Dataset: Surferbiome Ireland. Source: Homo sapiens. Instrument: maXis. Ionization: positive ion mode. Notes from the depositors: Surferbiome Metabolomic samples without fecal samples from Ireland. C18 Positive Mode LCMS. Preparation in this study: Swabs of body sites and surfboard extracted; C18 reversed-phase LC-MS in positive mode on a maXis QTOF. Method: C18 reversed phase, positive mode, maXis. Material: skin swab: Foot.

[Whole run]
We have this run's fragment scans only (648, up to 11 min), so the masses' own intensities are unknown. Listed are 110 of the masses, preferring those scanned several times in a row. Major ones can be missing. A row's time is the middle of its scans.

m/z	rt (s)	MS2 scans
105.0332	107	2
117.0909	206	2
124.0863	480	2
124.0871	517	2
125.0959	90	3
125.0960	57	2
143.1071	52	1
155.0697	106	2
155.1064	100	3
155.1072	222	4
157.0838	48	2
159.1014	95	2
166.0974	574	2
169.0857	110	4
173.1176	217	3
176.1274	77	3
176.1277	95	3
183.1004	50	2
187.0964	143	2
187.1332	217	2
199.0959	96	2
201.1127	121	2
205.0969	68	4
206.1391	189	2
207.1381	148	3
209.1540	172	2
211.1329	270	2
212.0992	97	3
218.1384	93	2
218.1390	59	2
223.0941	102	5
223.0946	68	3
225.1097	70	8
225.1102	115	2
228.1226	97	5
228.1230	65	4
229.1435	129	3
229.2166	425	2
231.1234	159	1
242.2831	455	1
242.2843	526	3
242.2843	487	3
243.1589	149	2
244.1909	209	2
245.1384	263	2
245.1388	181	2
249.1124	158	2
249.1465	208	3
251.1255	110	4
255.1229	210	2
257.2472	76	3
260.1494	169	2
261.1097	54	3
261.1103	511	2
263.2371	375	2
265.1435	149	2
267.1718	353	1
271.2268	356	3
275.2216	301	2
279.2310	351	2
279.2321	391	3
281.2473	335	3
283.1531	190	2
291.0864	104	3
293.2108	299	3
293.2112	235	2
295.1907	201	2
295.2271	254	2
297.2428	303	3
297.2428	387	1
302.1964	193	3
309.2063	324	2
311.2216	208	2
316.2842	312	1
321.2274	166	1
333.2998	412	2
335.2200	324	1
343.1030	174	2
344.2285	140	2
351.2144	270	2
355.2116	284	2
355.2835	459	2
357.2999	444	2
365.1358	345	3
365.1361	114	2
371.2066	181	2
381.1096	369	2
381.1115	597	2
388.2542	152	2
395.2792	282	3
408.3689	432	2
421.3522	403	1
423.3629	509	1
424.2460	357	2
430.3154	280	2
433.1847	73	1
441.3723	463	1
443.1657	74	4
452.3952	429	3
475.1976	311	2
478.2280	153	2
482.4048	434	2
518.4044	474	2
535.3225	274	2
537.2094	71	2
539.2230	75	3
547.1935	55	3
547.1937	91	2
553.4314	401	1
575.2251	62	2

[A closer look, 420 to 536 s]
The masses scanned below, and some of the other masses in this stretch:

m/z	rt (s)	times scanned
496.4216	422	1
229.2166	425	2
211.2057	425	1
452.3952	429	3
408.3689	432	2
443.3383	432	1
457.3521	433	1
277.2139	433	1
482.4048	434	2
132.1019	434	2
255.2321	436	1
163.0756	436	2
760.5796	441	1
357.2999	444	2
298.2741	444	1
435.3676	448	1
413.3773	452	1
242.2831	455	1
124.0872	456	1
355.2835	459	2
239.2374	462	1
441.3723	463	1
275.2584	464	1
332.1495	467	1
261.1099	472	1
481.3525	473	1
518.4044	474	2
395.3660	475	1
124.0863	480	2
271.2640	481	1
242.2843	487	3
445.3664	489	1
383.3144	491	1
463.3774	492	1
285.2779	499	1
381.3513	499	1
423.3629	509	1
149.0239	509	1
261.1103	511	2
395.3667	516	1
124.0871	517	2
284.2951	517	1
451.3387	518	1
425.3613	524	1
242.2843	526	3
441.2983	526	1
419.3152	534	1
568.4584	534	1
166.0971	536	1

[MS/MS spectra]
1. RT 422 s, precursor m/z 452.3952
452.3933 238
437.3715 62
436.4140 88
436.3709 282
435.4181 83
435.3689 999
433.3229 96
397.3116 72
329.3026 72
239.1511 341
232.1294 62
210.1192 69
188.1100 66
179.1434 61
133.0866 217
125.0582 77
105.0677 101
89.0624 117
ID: Best ion formula, uncertain: C24H54NO6+. A better scan would help confirm this. Estimated probability 0.72.
Fragment ions:
  m/z 179.1434 C12H19O+
  m/z 435.3689 C24H51O6+ loss of NH3
  m/z 452.3933 precursor
Possible structures for C24H50O6 [M+NH4]+ (probability):
  CCCCCCCCCCCCCCOCCOCCOCCOCCOCCO, p=0.28
  none of these, p=0.72

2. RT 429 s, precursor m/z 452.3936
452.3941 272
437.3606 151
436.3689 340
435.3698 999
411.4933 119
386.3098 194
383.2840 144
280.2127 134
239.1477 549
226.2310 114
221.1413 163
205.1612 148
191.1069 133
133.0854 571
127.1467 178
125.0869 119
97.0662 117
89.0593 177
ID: Best ion formula, uncertain: C24H54NO6+. A better scan would help confirm this.

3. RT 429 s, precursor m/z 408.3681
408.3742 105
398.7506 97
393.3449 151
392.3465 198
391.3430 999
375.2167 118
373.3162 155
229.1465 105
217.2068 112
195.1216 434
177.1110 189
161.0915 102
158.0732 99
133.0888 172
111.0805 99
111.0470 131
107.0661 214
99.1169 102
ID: Best ion formula, uncertain: C22H50NO5+.

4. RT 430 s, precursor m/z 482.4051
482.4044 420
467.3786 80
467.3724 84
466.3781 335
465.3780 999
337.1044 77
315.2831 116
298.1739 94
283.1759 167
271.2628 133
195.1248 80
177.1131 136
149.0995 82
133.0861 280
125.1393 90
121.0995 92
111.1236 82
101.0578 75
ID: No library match. No formula scored well. Neutral losses: NH3 to 465.3780.

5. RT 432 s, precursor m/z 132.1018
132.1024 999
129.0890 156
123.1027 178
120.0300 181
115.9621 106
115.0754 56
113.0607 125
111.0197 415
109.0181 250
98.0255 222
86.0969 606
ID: Ion C6H14NO2+, likely [M+H]+ of C6H13NO2; structure open.

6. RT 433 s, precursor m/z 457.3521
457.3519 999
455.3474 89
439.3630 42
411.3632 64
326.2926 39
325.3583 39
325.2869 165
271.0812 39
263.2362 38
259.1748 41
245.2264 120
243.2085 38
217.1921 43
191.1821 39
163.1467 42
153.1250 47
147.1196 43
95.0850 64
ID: Best ion formula, uncertain: C24H50NaO6+. Another ion of the same compound would help confirm this.

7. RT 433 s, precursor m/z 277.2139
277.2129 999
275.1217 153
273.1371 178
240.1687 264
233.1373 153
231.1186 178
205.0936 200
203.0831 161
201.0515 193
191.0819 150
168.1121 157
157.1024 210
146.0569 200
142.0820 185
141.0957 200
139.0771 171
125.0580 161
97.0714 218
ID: Composition C16H30NaO2+; not identified further. Another ion of the same compound would help confirm this. Some main peaks are unassigned, so the spectrum may be mixed.

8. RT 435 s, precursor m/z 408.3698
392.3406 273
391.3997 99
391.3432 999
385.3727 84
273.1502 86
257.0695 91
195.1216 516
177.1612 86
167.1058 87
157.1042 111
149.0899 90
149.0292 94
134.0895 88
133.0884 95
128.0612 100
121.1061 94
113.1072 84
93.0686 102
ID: Ion C22H50NO5+, likely [M+NH4]+ of C22H46O5; structure open. Estimated probability 0.74.
Fragment ions:
  m/z 167.1058 C10H15O2+
  m/z 195.1216 C8H19O5+
  m/z 391.3432 C22H47O5+ loss of NH3
Possible structures for C22H46O5 [M+NH4]+ (probability):
  2-[2-[2-(2-tetradecoxyethoxy)ethoxy]ethoxy]ethanol, CCCCCCCCCCCCCCOCCOCCOCCOCCO, p=0.38
  none of these, p=0.62

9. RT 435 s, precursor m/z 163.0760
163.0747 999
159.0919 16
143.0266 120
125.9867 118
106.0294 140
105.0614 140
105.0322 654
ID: Composition C10H11O2+; not identified further. A better scan would help confirm this.

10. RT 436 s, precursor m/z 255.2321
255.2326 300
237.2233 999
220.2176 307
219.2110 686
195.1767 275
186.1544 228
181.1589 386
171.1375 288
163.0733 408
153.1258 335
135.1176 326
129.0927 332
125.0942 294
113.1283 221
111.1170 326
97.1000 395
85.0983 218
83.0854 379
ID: Composition C16H31O2+; not identified further. Some main peaks are unassigned, so the spectrum may be mixed.

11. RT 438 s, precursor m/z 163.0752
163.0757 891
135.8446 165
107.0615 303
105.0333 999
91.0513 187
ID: Ion C10H11O2+, likely [M+H]+ of C10H10O2; structure open. Estimated probability 0.80.
Fragment ions:
  m/z 105.0333 C7H5O+ loss of C3H6O
  m/z 163.0757 precursor
Possible structures for C10H10O2 [M+H]+ (probability):
  5-ethoxy-2-benzofuran, CCOc1ccc2cocc2c1, p=0.18
  Benzoylacetone, CC(=O)CC(=O)c1ccccc1, p=0.15
  Allyl benzoate, C=CCOC(=O)c1ccccc1, p=0.14
  none of these, p=0.53

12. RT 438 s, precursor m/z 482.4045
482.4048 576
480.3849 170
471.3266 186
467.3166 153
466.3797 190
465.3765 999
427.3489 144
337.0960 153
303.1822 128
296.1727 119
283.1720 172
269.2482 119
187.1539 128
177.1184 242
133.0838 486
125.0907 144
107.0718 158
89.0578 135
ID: Best ion formula, uncertain: C25H56NO7+. This spectrum alone may not be enough to confirm it.

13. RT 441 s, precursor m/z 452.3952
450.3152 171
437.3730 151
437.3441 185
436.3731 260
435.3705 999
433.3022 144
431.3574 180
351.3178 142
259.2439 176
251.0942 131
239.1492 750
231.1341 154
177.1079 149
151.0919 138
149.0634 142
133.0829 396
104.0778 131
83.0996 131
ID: Tentatively CCCCCCCCCCCCCCOCCOCCOCCOCCOCCO or a related isomer (C24H50O6, [M+NH4]+). Some main peaks are unassigned, so the spectrum may be mixed.

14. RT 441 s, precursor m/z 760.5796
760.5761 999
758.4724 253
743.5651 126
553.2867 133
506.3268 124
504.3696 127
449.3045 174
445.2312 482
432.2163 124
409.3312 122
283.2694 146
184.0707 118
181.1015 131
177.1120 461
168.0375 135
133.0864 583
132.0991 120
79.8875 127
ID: Best ion formula, uncertain: C38H82NO13+. This spectrum alone may not be enough to confirm it.

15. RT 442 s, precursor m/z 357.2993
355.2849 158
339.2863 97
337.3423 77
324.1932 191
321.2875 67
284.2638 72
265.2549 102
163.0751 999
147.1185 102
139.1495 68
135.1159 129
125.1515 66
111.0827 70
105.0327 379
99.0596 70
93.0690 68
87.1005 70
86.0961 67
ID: Best ion formula, uncertain: C21H41O4+.

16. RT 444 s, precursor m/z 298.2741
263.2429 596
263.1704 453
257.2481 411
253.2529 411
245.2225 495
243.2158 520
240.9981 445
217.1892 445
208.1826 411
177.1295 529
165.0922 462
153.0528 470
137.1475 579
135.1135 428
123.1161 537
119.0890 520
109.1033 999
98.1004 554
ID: Best ion formula, uncertain: C18H36NO2+. Some main peaks are unassigned, so the spectrum may be mixed.

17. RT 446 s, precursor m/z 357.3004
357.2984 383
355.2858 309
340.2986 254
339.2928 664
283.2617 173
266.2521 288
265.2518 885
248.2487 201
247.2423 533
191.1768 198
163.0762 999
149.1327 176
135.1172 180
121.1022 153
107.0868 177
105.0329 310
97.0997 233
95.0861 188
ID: Composition C21H41O4+; not identified further. Estimated probability 1.00.
Fragment ions:
  m/z 95.0861 C7H11+
  m/z 105.0329 C7H5O+
  m/z 121.1022 C9H13+
  m/z 135.1172 C10H15+
  m/z 149.1327 C11H17+
  m/z 247.2423 C18H31+
  m/z 265.2518 C18H33O+ loss of C3H8O3
  m/z 283.2617 C18H35O2+ loss of C3H6O2
  m/z 357.2984 precursor

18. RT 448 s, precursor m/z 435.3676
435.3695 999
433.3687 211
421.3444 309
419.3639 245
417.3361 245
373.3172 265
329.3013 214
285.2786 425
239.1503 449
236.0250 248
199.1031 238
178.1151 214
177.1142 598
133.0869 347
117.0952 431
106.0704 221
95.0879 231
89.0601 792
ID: Best ion formula, uncertain: C24H51O6+. Some main peaks are unassigned, so the spectrum may be mixed.

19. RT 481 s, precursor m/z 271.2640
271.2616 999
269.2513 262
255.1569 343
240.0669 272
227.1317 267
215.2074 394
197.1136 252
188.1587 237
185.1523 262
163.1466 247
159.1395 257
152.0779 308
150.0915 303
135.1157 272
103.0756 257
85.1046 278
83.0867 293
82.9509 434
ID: Ion C17H35O2+, likely [M+H]+ of C17H34O2; structure open. Some main peaks are unassigned, so the spectrum may be mixed.

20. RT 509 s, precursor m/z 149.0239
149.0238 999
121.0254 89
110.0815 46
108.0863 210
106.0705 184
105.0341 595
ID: Composition C8H5O3+; not identified further. Estimated probability 0.97.
Fragment ions:
  m/z 105.0341 C7H5O+ loss of CO2
  m/z 149.0238 precursor

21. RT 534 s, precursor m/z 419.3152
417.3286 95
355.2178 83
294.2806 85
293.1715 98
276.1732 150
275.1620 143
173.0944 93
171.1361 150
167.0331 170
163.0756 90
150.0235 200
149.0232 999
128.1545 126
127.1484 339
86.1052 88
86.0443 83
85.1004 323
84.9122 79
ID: Composition C26H43O4+; not identified further. Estimated probability 0.98.
Fragment ions:
  m/z 85.1004 C6H13+
  m/z 127.1484 C9H19+
  m/z 149.0232 C8H5O3+
  m/z 163.0756 C10H11O2+
  m/z 167.0331 C8H7O4+
  m/z 276.1732 C17H24O3+•
Possible structures for C26H42O4 [M+H]+ (probability):
  Diisononyl phthalate, CC(C)CCCCCCOC(=O)c1ccccc1C(=O)OCCCCCCC(C)C, p=0.09
  bis(4,6-dimethylheptan-2-yl) benzene-1,2-dicarboxylate, CC(C)CC(C)CC(C)OC(=O)c1ccccc1C(=O)OC(C)CC(C)CC(C)C, p=0.03
  none of these, p=0.88

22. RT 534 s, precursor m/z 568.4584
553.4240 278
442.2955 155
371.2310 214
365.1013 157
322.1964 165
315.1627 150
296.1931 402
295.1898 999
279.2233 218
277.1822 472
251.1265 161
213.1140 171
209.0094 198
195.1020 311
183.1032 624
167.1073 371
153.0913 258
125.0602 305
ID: Best ion formula, uncertain: C33H62NO6+. Estimated probability 0.73.
Fragment ions:
  m/z 125.0602 C7H9O2+
  m/z 153.0913 C9H13O2+
  m/z 167.1073 C10H15O2+
  m/z 183.1032 C13H13N+•
  m/z 195.1020 C11H15O3+
  m/z 213.1140 C14H15NO+•
  m/z 251.1265 C14H19O4+
  m/z 277.1822 C20H23N+•
  m/z 295.1898 C17H27O4+
  m/z 371.2310 C19H33NO6+•

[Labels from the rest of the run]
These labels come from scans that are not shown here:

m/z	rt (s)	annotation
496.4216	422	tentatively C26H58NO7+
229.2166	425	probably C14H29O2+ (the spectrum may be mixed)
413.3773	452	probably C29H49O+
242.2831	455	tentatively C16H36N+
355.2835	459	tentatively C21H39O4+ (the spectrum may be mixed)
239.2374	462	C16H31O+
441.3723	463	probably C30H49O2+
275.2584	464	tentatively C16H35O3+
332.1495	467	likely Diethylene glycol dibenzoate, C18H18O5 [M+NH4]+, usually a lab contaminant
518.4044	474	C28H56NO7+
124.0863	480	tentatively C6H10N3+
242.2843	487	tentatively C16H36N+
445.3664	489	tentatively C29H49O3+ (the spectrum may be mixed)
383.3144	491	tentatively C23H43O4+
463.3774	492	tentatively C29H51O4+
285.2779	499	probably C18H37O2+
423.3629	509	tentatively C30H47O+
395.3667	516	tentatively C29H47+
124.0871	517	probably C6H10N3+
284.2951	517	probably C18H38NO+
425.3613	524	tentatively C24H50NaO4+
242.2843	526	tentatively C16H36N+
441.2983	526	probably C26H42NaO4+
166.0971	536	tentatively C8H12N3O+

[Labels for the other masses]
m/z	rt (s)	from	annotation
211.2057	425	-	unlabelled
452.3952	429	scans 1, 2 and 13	tentatively CCCCCCCCCCCCCCOCCOCCOCCOCCOCCO or an isomer, C24H50O6 [M+NH4]+ (the spectrum may be mixed), usually a lab contaminant
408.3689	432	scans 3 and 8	probably C22H46O5 [M+NH4]+
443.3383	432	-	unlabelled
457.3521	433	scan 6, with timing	probably [M+Na]+ of the molecule that gives 452.3952 (tentatively CCCCCCCCCCCCCCOCCOCCOCCOCCOCCO or an isomer), usually a lab contaminant
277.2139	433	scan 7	probably C16H30NaO2+ (the spectrum may be mixed)
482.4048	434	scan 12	tentatively C25H56NO7+
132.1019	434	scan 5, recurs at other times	probably C6H13NO2 [M+H]+ (perhaps background, or a peak's tail)
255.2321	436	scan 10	probably C16H31O2+ (the spectrum may be mixed)
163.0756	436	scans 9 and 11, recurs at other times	probably C10H10O2 [M+H]+ (perhaps background, or a peak's tail)
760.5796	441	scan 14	tentatively C38H82NO13+
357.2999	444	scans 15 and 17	tentatively C21H41O4+
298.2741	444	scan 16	tentatively C18H36NO2+ (the spectrum may be mixed)
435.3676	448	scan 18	tentatively C24H51O6+ (the spectrum may be mixed)
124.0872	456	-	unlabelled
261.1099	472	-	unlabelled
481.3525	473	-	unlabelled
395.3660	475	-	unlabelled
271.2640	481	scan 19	probably C17H34O2 [M+H]+ (the spectrum may be mixed)
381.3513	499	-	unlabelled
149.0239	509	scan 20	C8H5O3+
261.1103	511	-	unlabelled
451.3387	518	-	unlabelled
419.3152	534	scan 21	C26H43O4+
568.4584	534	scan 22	tentatively C33H62NO6+

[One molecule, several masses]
- At 429 s, 2 masses probably come from one molecule, tentatively CCCCCCCCCCCCCCOCCOCCOCCOCCOCCO or an isomer (C24H50O6), usually a lab contaminant: 452.3952 [M+NH4]+ and 457.3521 [M+Na]+.